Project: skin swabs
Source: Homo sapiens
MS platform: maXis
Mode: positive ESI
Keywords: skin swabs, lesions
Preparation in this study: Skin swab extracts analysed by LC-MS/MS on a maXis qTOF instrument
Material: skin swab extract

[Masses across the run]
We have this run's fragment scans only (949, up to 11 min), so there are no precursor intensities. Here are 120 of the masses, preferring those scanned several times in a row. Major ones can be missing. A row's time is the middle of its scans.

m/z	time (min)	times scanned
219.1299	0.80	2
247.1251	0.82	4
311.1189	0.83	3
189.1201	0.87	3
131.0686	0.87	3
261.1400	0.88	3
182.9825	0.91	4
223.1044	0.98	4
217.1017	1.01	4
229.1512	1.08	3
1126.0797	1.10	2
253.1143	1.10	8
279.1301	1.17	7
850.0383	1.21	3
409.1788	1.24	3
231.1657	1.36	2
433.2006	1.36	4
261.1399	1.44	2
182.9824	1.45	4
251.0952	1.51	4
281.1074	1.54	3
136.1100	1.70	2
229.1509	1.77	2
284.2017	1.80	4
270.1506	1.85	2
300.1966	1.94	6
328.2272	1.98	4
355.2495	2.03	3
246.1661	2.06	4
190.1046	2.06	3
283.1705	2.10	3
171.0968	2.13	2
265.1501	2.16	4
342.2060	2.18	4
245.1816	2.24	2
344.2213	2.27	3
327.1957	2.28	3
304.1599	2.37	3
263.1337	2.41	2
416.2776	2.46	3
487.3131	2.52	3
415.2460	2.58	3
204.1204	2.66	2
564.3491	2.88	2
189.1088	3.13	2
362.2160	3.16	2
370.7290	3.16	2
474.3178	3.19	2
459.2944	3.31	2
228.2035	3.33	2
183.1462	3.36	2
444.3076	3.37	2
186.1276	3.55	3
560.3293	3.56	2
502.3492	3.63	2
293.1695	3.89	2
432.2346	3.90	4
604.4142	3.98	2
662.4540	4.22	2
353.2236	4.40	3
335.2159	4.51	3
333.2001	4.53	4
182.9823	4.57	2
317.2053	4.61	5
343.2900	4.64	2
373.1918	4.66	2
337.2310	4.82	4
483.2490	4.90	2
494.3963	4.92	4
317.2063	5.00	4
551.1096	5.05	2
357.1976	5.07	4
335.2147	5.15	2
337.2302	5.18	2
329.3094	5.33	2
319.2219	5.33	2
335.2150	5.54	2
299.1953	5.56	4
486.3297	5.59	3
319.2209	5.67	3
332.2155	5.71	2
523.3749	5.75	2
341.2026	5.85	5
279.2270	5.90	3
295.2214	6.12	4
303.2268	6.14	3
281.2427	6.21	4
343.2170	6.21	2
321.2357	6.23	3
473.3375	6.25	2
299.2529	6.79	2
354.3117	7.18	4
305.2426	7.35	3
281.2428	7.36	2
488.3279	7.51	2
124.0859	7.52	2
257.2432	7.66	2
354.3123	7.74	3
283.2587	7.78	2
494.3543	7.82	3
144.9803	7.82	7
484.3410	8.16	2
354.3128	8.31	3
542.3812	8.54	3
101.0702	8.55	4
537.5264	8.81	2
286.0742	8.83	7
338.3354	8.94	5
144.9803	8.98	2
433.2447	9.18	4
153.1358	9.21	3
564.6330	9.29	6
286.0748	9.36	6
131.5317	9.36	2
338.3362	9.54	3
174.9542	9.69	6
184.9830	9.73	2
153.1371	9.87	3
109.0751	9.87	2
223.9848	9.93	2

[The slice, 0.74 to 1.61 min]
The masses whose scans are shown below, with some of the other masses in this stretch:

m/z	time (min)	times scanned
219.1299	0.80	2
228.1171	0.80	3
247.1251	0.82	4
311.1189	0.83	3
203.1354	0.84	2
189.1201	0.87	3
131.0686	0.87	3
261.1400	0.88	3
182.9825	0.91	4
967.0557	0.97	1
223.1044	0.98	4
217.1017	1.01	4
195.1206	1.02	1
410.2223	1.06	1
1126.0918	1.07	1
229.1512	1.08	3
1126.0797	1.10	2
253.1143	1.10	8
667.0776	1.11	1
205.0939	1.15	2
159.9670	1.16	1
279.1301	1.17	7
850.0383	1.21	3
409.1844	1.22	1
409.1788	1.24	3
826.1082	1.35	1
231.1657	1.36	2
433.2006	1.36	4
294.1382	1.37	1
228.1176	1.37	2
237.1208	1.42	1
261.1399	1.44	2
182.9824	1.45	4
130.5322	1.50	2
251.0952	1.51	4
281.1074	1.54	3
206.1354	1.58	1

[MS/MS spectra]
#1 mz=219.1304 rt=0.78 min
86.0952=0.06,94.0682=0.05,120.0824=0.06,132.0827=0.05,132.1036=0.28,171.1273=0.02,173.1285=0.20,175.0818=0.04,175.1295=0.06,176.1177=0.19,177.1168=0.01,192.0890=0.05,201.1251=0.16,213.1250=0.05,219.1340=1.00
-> Small ions: 86.0952 C5H12N+. Often a marker: 86.0952 (leucine or isoleucine immonium); isomers are possible.

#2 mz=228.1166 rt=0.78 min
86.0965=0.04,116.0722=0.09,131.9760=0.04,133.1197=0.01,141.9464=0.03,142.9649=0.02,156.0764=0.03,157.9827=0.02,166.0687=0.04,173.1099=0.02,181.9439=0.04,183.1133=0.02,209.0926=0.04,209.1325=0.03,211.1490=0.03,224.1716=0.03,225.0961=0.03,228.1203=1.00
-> Small ions: 86.0965 C5H12N+. Often a marker: 86.0965 (leucine or isoleucine immonium); isomers are possible.

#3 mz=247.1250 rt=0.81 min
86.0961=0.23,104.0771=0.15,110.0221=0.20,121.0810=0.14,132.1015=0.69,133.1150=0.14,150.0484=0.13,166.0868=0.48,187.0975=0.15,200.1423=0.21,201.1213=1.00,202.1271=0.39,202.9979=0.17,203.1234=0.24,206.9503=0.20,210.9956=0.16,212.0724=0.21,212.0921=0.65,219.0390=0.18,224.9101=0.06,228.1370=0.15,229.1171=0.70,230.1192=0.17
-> Precursor loses CH2O2 to 201.1213. Small ions: 86.0961 C5H12N+. Often a marker: 86.0961 (leucine or isoleucine immonium); isomers are possible.

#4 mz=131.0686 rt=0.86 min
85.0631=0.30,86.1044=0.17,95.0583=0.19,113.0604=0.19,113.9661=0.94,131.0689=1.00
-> Ion formula C6H11O3+; adduct and structure open. A better scan would help confirm this.

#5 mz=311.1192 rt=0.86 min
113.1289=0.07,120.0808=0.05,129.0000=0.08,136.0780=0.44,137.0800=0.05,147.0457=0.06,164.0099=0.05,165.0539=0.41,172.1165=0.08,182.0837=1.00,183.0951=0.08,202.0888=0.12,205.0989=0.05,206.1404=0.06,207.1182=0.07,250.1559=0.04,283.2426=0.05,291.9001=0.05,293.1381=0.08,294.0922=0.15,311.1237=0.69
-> Precursor loses NH3 to 294.0922. Ranked ion formulas (unconfirmed): C13H19N4O3S+ 0.13.

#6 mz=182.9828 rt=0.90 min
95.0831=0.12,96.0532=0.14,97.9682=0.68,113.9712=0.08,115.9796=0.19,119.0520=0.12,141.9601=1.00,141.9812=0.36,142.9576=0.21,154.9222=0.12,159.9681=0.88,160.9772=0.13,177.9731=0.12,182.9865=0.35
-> Likely inorganic or metal-containing ion.

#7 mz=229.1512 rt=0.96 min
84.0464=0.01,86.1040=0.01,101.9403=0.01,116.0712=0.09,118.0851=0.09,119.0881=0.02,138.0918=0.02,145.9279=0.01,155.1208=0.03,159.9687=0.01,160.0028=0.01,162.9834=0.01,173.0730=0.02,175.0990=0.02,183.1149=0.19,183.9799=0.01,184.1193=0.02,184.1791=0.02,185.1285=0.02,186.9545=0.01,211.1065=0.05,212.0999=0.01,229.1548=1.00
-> Small ions: 118.0851 C5H12NO2+.

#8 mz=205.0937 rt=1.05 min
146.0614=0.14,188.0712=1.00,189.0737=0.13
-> Best ion formula, uncertain: C9H14N2NaO2+. Another ion of the same compound would help confirm this. Some main peaks are unassigned, so the spectrum may be mixed.

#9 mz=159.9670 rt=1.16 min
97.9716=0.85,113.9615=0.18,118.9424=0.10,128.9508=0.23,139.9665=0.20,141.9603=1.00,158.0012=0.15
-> Likely inorganic or metal-containing ion. A better scan would help confirm this.

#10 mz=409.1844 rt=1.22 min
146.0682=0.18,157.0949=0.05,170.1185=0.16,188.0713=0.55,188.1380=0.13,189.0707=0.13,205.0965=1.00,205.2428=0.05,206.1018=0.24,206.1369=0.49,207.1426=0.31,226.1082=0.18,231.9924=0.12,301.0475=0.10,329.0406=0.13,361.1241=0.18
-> Best ion formula, uncertain: C22H25N4O4+.
Peak formulas, by exact mass: 226.1082 C11H16NO4+; 205.0965 C11H13N2O2+; 189.0707 C15H9+; 188.1380 C8H18N3O2+; 188.0713 C11H10NO2+; 170.1185 C9H16NO2+

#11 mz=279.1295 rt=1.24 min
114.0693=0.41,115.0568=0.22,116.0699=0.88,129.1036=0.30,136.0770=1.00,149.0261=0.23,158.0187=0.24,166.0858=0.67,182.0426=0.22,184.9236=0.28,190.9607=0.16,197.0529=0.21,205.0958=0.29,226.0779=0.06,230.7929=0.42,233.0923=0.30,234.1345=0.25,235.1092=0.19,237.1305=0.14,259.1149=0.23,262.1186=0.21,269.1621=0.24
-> Small ions: 116.0699 C5H10NO2+.

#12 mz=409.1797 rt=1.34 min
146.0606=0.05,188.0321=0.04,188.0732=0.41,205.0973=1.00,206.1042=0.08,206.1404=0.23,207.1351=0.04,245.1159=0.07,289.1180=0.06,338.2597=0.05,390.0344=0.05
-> Ranked ion formulas (unconfirmed): C20H29N2O5S+ 0.12.

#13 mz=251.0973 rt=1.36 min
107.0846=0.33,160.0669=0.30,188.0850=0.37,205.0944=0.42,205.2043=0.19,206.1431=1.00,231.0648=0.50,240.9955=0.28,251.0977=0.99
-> Best ion formula, uncertain: C10H16N2NaO4+. Another ion of the same compound would help confirm this. Some main peaks are unassigned, so the spectrum may be mixed.

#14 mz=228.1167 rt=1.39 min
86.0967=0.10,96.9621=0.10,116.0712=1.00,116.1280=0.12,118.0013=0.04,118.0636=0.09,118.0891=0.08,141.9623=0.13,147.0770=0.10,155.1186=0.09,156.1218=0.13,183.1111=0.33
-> Small ions: 86.0967 C5H12N+.

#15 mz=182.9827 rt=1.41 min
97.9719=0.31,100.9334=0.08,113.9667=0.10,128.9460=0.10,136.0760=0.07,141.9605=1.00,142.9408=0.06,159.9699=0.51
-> Likely inorganic or metal-containing ion.

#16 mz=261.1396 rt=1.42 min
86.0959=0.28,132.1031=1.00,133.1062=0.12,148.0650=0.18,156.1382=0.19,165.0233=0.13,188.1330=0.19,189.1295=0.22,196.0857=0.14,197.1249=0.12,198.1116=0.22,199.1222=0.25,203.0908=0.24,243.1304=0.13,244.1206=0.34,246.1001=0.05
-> Precursor loses H2O to 243.1304, CH2O2 + H2O to 197.1249. Small ions: 86.0959 C5H12N+. Often a marker: 86.0959 (leucine or isoleucine immonium); isomers are possible.

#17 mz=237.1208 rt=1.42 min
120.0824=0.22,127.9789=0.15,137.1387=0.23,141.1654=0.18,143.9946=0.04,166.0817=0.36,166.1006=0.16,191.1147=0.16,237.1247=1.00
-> Precursor loses CH2O2 to 191.1147.

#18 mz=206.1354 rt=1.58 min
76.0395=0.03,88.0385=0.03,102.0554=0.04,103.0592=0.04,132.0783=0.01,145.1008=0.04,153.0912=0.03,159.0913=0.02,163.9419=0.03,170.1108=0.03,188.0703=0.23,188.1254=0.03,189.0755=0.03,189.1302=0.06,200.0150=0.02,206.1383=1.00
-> Precursor loses H2O to 188.1254.

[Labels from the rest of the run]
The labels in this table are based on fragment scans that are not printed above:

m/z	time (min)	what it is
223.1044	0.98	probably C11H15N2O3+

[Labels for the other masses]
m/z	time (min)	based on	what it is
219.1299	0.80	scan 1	unlabelled
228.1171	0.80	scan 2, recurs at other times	unlabelled (perhaps background, or a peak's tail)
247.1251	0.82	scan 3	unlabelled
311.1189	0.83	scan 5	unlabelled
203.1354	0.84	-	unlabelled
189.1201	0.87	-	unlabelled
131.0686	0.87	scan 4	probably C6H11O3+
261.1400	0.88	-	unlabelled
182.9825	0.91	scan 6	probably an inorganic or metal-containing ion
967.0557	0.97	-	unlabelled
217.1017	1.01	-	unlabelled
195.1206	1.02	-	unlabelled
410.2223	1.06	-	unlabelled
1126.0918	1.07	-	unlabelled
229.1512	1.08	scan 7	unlabelled
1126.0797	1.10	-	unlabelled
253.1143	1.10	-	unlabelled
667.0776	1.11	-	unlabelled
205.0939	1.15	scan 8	tentatively C9H14N2NaO2+ (the spectrum may be mixed)
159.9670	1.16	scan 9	probably an inorganic or metal-containing ion
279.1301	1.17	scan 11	unlabelled
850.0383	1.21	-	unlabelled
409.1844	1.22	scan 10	tentatively C22H25N4O4+
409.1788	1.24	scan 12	unlabelled
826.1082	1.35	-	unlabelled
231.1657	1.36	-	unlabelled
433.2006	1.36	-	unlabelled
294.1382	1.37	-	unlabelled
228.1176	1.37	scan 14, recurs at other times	unlabelled (perhaps background, or a peak's tail)
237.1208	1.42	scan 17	unlabelled
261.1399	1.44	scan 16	unlabelled
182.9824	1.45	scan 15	probably an inorganic or metal-containing ion
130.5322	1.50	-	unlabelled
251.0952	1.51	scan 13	tentatively C10H16N2NaO4+ (the spectrum may be mixed)
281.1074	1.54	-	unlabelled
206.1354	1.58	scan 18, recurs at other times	unlabelled (perhaps background, or a peak's tail)